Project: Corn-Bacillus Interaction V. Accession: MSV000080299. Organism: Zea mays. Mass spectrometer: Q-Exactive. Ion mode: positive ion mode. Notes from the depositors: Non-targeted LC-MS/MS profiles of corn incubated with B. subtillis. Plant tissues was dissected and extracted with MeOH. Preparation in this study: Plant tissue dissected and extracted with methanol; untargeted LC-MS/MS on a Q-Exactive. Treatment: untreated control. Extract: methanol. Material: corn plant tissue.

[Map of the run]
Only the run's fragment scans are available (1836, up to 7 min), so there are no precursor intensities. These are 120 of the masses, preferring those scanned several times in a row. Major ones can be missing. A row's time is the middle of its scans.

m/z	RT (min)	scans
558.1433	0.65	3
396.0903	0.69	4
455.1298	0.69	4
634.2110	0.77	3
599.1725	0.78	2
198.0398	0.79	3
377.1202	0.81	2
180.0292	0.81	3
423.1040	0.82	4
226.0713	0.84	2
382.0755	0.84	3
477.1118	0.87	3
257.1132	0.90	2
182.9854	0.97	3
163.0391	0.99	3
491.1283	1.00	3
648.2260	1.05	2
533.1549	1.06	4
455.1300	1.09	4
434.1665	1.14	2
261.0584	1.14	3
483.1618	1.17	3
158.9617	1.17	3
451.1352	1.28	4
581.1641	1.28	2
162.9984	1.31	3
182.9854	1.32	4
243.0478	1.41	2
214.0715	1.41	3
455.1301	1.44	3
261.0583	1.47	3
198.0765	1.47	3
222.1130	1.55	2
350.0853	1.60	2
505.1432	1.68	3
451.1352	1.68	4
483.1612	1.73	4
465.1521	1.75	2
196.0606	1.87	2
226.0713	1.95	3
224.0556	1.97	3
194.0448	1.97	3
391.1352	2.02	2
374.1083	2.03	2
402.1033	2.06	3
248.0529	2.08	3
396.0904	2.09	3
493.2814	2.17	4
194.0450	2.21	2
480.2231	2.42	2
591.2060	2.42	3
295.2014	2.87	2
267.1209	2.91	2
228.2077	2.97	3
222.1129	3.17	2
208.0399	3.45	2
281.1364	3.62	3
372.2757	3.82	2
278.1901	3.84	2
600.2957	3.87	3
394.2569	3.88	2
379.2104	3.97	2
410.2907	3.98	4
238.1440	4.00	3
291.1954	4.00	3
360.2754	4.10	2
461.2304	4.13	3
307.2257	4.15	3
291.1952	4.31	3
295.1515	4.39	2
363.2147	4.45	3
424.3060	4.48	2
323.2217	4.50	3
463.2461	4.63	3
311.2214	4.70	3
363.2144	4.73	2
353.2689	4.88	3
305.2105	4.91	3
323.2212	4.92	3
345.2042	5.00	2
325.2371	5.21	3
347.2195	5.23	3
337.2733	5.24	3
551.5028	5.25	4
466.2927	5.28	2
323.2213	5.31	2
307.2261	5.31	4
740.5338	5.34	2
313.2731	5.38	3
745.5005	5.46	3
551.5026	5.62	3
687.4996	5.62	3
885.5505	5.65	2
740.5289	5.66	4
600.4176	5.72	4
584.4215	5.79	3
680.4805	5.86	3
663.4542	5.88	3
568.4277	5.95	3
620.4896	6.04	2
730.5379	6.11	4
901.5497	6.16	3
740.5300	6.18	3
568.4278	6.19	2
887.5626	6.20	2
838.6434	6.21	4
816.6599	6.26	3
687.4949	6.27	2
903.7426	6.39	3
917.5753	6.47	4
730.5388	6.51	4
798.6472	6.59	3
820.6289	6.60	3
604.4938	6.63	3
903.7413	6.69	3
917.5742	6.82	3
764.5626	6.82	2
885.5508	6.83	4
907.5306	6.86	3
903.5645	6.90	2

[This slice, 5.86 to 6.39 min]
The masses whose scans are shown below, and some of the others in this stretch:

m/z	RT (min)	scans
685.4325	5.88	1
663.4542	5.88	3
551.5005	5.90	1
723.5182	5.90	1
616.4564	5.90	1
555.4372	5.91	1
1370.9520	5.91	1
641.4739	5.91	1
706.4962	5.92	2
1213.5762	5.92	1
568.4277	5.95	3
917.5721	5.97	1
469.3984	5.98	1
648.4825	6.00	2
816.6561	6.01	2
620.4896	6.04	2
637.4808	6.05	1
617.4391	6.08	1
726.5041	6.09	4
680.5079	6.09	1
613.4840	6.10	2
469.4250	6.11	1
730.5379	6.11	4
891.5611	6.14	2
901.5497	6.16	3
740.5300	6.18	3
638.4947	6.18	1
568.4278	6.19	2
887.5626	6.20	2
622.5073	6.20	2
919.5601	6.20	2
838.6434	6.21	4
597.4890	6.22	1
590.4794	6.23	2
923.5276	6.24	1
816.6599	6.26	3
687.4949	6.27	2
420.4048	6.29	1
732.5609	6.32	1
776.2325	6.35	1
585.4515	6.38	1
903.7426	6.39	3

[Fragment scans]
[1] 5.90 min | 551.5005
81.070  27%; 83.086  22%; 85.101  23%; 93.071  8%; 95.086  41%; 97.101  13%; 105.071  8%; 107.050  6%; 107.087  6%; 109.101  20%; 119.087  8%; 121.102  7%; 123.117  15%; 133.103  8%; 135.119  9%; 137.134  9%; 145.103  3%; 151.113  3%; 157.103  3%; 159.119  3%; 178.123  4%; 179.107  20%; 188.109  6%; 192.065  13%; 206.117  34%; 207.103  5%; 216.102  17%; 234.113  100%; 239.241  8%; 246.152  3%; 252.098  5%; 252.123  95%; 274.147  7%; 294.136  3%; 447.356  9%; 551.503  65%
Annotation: Composition C35H67O4+; not identified further. A better scan would help confirm this.

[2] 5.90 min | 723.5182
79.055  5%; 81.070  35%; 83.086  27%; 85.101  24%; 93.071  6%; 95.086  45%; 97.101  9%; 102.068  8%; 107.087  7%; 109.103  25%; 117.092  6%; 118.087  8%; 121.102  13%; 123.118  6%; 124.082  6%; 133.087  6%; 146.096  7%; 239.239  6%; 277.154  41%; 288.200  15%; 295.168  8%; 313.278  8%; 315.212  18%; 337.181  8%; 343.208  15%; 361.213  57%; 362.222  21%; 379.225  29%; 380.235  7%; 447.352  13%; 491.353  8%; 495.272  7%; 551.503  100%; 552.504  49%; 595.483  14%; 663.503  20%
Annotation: Likely formula C38H75O10P ([M+H]+, ion C38H76O10P+). (p = 0.89). Likely class: Glycerophospholipids.
Peaks:
  79.055 C6H7+
  81.070 C6H9+
  83.086 C6H11+
  85.101 C6H13+
  93.071 C7H9+
  95.086 C7H11+
  97.101 C7H13+
  107.087 C8H11+
  117.092 C6H13O2+
  123.118 C9H15+
  315.212 C24H27+
  337.181 C22H25O3+
  343.208 C25H27O+
  361.213 C18H34O5P+
  491.353 C26H52O6P+
  495.272 C23H44O9P+
  551.503 C35H67O4+ (C3H9O6P lost)
  595.483 C36H68O4P+

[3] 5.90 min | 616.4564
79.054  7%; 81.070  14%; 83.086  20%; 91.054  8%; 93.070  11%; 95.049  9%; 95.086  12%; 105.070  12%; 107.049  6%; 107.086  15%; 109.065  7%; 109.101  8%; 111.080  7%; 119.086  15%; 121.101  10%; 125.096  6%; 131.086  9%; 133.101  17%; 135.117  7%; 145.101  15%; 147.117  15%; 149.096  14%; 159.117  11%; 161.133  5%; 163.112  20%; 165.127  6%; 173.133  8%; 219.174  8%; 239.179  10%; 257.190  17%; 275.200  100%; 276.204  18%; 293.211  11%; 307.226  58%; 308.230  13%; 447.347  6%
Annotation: Ranked ion formulas (unconfirmed): C37H62NO6+ 0.54. If C37H62NO6+: assigned product ions: 447.347 C28H47O4+, 307.226 C19H31O3+, 293.211 C18H29O3+, 275.200 C18H27O2+, 257.190 C18H25O+, 239.179 C18H23+, 219.174 C15H23O+, 173.133 C13H17+, 165.127 C11H17O+, 163.112 C11H15O+, 161.133 C12H17+, 159.117 C12H15+, 149.096 C10H13O+, 147.117 C11H15+, 145.101 C11H13+, 135.117 C10H15+, 133.101 C10H13+, 131.086 C10H11+, 125.096 C8H13O+, 121.101 C9H13+, 119.086 C9H11+, 111.080 C7H11O+, 109.101 C8H13+, 109.065 C7H9O+, 107.086 C8H11+, 107.049 C7H7O+, 105.070 C8H9+, 95.086 C7H11+, 95.049 C6H7O+, 93.070 C7H9+, 91.054 C7H7+, 83.086 C6H11+, 81.070 C6H9+, 79.054 C6H7+. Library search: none.

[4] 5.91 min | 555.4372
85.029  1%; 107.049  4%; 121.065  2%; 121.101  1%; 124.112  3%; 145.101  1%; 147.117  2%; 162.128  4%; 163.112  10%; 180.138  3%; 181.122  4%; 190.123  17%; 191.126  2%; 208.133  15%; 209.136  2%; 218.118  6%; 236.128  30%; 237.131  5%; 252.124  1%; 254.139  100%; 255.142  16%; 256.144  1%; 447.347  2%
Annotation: Ion formula probably C31H59N2O6+. (p = 0.57).
Peaks:
  163.112 C11H15O+
  181.122 C11H17O2+
  190.123 C12H16NO+
  208.133 C12H18NO2+
  218.118 C13H16NO2+
  236.128 C13H18NO3+
  254.139 C13H20NO4+

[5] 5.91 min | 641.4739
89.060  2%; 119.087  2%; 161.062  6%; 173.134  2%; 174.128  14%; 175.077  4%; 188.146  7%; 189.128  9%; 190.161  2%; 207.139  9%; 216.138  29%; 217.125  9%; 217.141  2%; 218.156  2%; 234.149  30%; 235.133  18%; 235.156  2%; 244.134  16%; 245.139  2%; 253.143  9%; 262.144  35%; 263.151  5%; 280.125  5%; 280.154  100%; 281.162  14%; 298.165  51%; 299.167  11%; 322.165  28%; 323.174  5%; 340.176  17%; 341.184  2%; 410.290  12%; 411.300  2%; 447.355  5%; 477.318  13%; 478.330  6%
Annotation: Ion formula probably C35H65N2O8+. (p = 0.67).
Peaks:
  174.128 C12H16N+
  189.128 C13H17O+
  207.139 C13H19O2+
  216.138 C14H18NO+
  234.149 C14H20NO2+
  235.133 C14H19O3+
  244.134 C15H18NO2+
  253.143 C14H21O4+
  262.144 C15H20NO3+
  280.154 C15H22NO4+
  281.162 C15H23NO4+•
  298.165 C15H24NO5+
  322.165 C17H24NO5+
  340.176 C17H26NO6+
  410.290 C23H40NO5+
  477.318 C23H45N2O8+ (C12H20 lost)

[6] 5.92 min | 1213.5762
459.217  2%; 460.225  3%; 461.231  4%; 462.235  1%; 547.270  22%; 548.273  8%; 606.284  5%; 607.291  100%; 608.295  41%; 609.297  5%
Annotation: Ion formula probably C72H77N8O10+. Much of the strong signal is not assigned to this ion.

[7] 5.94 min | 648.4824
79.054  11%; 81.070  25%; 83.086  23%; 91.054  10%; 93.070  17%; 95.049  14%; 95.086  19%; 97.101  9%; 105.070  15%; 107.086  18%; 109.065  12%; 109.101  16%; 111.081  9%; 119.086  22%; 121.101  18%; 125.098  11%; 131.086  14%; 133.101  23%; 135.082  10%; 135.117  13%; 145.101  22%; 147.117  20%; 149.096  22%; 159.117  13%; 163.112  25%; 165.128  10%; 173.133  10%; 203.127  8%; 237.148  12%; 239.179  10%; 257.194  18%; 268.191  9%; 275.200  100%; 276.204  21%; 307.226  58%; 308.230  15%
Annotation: Ion formula probably C36H67NNaO7+. This ion alone may not settle the call. (p = 0.51).
Peaks:
  79.054 C6H7+
  81.070 C6H9+
  83.086 C6H11+
  91.054 C7H7+
  93.070 C7H9+
  95.049 C6H7O+
  95.086 C7H11+
  97.101 C7H13+
  105.070 C8H9+
  107.086 C8H11+
  109.065 C7H9O+
  109.101 C8H13+
  111.081 C7H11O+
  119.086 C9H11+
  121.101 C9H13+
  131.086 C10H11+
  133.101 C10H13+
  135.117 C10H15+
  145.101 C11H13+
  147.117 C11H15+
  149.096 C10H13O+
  159.117 C12H15+
  163.112 C11H15O+
  165.128 C11H17O+
  173.133 C13H17+
  203.127 C10H19O4+
  239.179 C18H23+
  268.191 C15H26NO3+

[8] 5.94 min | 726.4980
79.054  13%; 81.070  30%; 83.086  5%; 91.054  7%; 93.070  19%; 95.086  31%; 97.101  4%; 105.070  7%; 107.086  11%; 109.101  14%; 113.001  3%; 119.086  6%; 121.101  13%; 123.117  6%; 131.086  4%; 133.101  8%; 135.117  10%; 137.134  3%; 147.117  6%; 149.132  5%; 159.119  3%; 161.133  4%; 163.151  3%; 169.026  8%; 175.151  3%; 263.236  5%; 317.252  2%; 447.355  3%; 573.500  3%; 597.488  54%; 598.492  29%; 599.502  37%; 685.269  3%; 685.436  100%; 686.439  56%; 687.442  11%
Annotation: Fragments with one fitting formula: 149.132 C11H17+, 147.117 C11H15+, 135.117 C10H15+, 133.101 C10H13+, 123.117 C9H15+, 121.101 C9H13+, 119.086 C9H11+, 109.101 C8H13+, 107.086 C8H11+, 105.070 C8H9+, 95.086 C7H11+, 93.070 C7H9+, 91.054 C7H7+, 83.086 C6H11+, 81.070 C6H9+, 79.054 C6H7+. Formula: undetermined. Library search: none.

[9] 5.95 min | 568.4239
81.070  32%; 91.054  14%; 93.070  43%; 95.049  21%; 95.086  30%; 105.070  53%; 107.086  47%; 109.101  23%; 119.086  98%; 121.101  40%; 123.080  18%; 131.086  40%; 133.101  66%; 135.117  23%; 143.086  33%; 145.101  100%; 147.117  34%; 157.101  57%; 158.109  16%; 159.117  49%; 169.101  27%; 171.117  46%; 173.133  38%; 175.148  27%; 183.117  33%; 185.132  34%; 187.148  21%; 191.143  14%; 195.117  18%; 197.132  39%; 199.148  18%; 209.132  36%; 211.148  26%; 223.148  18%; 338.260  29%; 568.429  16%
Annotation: Fragments with one fitting formula: 173.133 C13H17+, 171.117 C13H15+, 169.101 C13H13+, 159.117 C12H15+, 157.101 C12H13+, 147.117 C11H15+, 145.101 C11H13+, 143.086 C11H11+, 135.117 C10H15+, 133.101 C10H13+, 131.086 C10H11+, 121.101 C9H13+, 119.086 C9H11+, 109.101 C8H13+, 107.086 C8H11+, 105.070 C8H9+, 95.086 C7H11+, 93.070 C7H9+, 91.054 C7H7+, 81.070 C6H9+. Ranked ion formulas (unconfirmed): C32H58NO7+ 0.18. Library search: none.

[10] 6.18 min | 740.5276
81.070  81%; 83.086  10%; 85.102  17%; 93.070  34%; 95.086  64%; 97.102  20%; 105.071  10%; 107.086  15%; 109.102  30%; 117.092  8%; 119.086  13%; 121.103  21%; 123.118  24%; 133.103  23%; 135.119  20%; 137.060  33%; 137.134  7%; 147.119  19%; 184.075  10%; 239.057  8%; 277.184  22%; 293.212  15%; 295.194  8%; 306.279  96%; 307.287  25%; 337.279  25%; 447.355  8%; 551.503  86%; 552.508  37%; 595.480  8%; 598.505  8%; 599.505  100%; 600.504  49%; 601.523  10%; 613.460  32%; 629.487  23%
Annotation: Composition C41H75NO8P+; not identified further. (p = 0.96). Likely class: Glycerophospholipids. A better scan would help confirm this.
Peaks:
  81.070 C6H9+
  83.086 C6H11+
  85.102 C6H13+
  93.070 C7H9+
  95.086 C7H11+
  97.102 C7H13+
  105.071 C8H9+
  107.086 C8H11+
  109.102 C8H13+
  117.092 C6H13O2+
  119.086 C9H11+
  137.060 C8H9O2+
  184.075 C12H10NO+
  277.184 C20H23N+•
  293.212 C18H29O3+
  306.279 C20H36NO+
  551.503 C35H67O4+ (C6H8NO4P lost)
  599.505 C39H67O4+ (C2H8NO4P lost)
  601.523 C39H69O4+ (C2H6NO4P lost)
  613.460 C35H66O6P+ (C6H9NO2 lost)

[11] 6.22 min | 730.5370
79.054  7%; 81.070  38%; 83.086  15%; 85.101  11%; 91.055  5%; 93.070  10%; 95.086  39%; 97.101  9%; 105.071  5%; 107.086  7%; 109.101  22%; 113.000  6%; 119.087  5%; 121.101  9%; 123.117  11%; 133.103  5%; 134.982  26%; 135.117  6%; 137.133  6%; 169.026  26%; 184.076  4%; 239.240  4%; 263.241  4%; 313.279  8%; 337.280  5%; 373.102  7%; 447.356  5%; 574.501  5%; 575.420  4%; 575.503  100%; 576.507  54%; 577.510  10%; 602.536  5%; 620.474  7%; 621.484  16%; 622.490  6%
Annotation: Composition C40H77NO8P+; not identified further. (p = 0.92). Likely class: Glycerophospholipids. A better scan would help confirm this.
Peaks:
  79.054 C6H7+
  81.070 C6H9+
  83.086 C6H11+
  85.101 C6H13+
  91.055 C7H7+
  93.070 C7H9+
  95.086 C7H11+
  97.101 C7H13+
  105.071 C8H9+
  107.086 C8H11+
  109.101 C8H13+
  113.000 CH6O4P+
  119.087 C9H11+
  121.101 C9H13+
  123.117 C9H15+
  135.117 C10H15+
  137.133 C10H17+
  169.026 C4H10O5P+
  184.076 C12H10NO+
  575.503 C37H67O4+ (C3H10NO4P lost)
  621.484 C34H70O7P+ (C6H7NO lost)

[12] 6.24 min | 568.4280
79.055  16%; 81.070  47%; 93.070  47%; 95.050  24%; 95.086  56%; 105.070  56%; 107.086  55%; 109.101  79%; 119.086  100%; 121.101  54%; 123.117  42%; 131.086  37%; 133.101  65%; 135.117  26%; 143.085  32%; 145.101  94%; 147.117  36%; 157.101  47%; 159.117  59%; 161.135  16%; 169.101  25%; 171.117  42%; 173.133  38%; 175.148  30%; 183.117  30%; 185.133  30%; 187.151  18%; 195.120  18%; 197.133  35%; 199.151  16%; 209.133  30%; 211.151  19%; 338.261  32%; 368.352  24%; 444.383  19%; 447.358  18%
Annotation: Fragments with one fitting formula: 173.133 C13H17+, 171.117 C13H15+, 169.101 C13H13+, 159.117 C12H15+, 157.101 C12H13+, 147.117 C11H15+, 145.101 C11H13+, 143.085 C11H11+, 135.117 C10H15+, 133.101 C10H13+, 131.086 C10H11+, 123.117 C9H15+, 121.101 C9H13+, 119.086 C9H11+, 109.101 C8H13+, 107.086 C8H11+, 105.070 C8H9+, 95.086 C7H11+, 95.050 C6H7O+, 93.070 C7H9+, 81.070 C6H9+, 79.055 C6H7+. Ranked ion formulas (unconfirmed): C36H59NO2P+ 0.09. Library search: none.

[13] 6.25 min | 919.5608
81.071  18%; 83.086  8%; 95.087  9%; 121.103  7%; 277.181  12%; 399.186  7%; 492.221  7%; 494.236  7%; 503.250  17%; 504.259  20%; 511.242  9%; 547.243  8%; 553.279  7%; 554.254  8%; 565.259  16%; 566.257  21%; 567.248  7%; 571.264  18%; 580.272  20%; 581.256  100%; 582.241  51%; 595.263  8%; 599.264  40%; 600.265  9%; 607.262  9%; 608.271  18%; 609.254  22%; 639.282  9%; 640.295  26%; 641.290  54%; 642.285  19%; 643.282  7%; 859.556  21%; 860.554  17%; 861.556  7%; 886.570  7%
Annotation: Fragments with one fitting formula: 95.087 C7H11+, 83.086 C6H11+, 81.071 C6H9+. Formula: undetermined. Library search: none.

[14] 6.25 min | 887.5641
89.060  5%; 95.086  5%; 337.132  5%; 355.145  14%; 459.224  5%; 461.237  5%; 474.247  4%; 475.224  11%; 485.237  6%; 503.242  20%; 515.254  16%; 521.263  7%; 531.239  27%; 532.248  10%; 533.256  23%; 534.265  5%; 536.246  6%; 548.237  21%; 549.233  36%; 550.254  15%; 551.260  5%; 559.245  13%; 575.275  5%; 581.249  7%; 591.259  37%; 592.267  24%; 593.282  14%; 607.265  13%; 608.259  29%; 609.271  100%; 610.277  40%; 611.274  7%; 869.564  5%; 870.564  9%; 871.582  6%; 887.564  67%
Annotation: Ion formula probably C55H75N4O6+. (p = 0.56). Likely class: Tetrapyrroles and derivatives.
Peaks:
  95.086 C7H11+
  355.145 C23H19N2O2+
  459.224 C23H31N4O6+
  515.254 C31H35N2O5+
  521.263 C30H37N2O6+
  531.239 C33H31N4O3+
  533.256 C33H33N4O3+
  534.265 C35H36NO4+
  536.246 C34H34NO5+
  559.245 C37H35O5+
  575.275 C38H39O5+
  591.259 C35H35N4O5+
  592.267 C37H38NO6+
  593.282 C37H39NO6+•
  607.265 C36H37N3O6+•
  608.259 C35H36N4O6+•
  609.271 C35H37N4O6+
  610.277 C35H38N4O6+•
  869.564 C55H73N4O5+ (H2O lost)
  887.564 C55H75N4O6+ (precursor)
Candidates for C55H74N4O6 [M+H]+, with the chance of each:
  0.21 Bacteriochlorophyll B, CC=C1c2cc3[nH]c4c(c3C)C(=O)C(C(=O)OC)c4c3nc(cc4[nH]c(cc(n2)C1C)c(C(C)=O)c4C)C(C)C3CCC(=O)OCC=C(C)CCCC(C)CCCC(C)CCCC(C)C
  0.03 C=Cc1c2[nH]c(c1C)C=C1NC(=C3c4[nH]c(c(C)c4C(=O)C3C(=O)OC)C=c3[nH]c(c(C=O)c3CC)=C2)C(CCC(=O)OCC=C(C)CCCC(C)CCCC(C)CCCC(C)C)C1C
  0.76 something else

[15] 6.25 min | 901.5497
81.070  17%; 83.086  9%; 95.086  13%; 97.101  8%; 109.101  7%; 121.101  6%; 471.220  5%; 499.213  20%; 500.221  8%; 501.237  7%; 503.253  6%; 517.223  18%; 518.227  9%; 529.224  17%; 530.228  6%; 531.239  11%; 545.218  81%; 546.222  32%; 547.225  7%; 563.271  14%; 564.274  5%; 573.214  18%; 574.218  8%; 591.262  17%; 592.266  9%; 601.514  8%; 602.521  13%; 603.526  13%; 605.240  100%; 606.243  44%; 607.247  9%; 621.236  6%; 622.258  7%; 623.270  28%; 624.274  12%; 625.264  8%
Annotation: Likely formula C55H72N4O7 ([M+H]+, ion C55H73N4O7+). (p = 0.73). Likely class: Tetrapyrroles and derivatives. A better scan would help confirm this.
Peaks:
  81.070 C6H9+
  83.086 C6H11+
  95.086 C7H11+
  97.101 C7H13+
  109.101 C8H13+
  121.101 C9H13+
  471.220 C31H27N4O+
  518.227 C29H32N3O6+
  545.218 C33H29N4O4+
  573.214 C34H29N4O5+
  591.262 C35H35N4O5+
  592.266 C37H38NO6+
  605.240 C35H33N4O6+
  621.236 C35H33N4O7+
  622.258 C36H36N3O7+
  625.264 C35H37N4O7+
Candidates for C55H72N4O7 [M+H]+, with the chance of each:
  0.25 C=Cc1c(C)c2cc3nc(c4c5[nH]c(cc6nc(cc1[nH]2)C(C=O)=C6CC)c(C)c5C(=O)C4(O)C(=O)OC)C(CCC(=O)OCC=C(C)CCCC(C)CCCC(C)CCCC(C)C)C3C
  0.75 something else

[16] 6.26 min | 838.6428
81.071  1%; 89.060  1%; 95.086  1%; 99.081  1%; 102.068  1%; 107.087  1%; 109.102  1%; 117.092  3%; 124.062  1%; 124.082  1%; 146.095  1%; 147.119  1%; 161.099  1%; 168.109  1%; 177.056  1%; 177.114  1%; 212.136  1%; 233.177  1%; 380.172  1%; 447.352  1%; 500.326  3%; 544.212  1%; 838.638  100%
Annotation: Ion formula probably C46H89NNaO10+. This ion alone may not settle the call.

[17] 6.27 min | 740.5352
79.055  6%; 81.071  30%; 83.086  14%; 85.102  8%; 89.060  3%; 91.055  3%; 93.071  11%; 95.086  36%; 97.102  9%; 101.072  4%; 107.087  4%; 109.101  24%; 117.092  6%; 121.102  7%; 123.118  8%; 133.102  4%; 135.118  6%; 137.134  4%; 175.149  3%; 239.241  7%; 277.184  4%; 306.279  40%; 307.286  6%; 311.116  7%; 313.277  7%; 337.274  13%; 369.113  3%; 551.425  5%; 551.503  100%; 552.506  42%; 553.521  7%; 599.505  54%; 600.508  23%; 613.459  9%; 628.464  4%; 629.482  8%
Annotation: Fragments with one fitting formula: 121.102 C9H13+, 117.092 C6H13O2+, 109.101 C8H13+, 97.102 C7H13+, 95.086 C7H11+, 93.071 C7H9+, 85.102 C6H13+, 83.086 C6H11+, 81.071 C6H9+, 79.055 C6H7+. Formula: undetermined. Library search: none.

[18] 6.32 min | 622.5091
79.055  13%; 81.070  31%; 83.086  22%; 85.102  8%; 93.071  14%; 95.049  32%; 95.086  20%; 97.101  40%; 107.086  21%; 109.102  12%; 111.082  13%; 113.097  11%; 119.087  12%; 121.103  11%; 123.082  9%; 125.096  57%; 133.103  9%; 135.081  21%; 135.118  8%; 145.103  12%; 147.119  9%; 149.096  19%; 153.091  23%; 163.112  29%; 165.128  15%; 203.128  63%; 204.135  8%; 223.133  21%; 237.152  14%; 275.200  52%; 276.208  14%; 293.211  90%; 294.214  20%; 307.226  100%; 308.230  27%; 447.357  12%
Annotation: Fragments with one fitting formula: 165.128 C11H17O+, 113.097 C7H13O+, 111.082 C7H11O+, 109.102 C8H13+, 107.086 C8H11+, 97.101 C7H13+, 95.086 C7H11+, 93.071 C7H9+, 85.102 C6H13+, 83.086 C6H11+, 81.070 C6H9+, 79.055 C6H7+. Formula: undetermined. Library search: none.

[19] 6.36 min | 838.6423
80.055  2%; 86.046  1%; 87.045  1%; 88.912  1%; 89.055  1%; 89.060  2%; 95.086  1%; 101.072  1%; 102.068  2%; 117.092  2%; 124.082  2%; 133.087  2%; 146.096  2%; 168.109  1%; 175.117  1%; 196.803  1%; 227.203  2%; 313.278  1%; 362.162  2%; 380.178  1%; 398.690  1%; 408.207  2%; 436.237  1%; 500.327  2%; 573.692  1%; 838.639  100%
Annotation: Ion formula probably C46H89NNaO10+. This ion alone may not settle the call.

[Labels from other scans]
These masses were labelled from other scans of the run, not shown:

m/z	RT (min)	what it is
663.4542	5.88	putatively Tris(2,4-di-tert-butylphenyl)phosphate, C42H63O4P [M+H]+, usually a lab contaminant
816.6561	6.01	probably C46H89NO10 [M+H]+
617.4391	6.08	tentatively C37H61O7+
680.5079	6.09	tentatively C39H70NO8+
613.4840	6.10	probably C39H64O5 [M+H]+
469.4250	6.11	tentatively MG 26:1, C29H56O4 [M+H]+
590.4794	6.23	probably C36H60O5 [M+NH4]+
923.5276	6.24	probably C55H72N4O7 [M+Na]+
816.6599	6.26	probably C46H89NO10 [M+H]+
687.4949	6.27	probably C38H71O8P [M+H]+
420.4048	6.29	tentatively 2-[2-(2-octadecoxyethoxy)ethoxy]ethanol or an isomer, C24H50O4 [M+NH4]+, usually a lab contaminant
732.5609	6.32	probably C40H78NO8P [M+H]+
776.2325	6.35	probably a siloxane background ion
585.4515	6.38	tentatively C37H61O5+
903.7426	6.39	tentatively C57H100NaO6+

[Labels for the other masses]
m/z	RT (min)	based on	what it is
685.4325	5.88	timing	probably [M+Na]+ of the molecule that gives 663.4542 (putatively Tris(2,4-di-tert-butylphenyl)phosphate), usually a lab contaminant
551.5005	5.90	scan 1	probably C35H67O4+
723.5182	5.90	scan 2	probably C38H75O10P [M+H]+
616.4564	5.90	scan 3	unknown
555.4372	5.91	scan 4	tentatively C31H59N2O6+
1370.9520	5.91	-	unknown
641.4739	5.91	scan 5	tentatively C35H65N2O8+
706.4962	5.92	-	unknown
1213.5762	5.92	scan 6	tentatively C72H77N8O10+ (the spectrum may be mixed)
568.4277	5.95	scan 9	unknown
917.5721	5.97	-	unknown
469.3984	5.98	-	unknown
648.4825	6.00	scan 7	tentatively C36H67NNaO7+
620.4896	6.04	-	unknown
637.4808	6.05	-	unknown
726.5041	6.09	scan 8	unknown
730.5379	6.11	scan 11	probably C40H77NO8P+
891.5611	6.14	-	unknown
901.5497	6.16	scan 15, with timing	probably [M+H]+ of the molecule that gives 923.5276 (C55H72N4O7)
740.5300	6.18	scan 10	probably C41H75NO8P+
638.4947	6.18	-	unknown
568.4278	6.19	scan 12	unknown
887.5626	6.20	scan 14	tentatively C55H75N4O6+
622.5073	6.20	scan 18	unknown
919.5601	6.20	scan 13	unknown
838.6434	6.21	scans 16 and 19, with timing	probably [M+Na]+ of the molecule that gives 816.6599 (C46H89NO10)
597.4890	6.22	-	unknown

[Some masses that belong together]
- At 5.88 min, 2 masses probably come from one molecule, putatively Tris(2,4-di-tert-butylphenyl)phosphate (C42H63O4P), usually a lab contaminant: 663.4542 [M+H]+ and 685.4325 [M+Na]+.
- At 6.24 min, 2 masses probably come from one molecule, C55H72N4O7: 923.5276 [M+Na]+ and 901.5497 [M+H]+.
- At 6.26 min, 2 masses probably come from one molecule, C46H89NO10: 816.6599 [M+H]+ and 838.6434 [M+Na]+.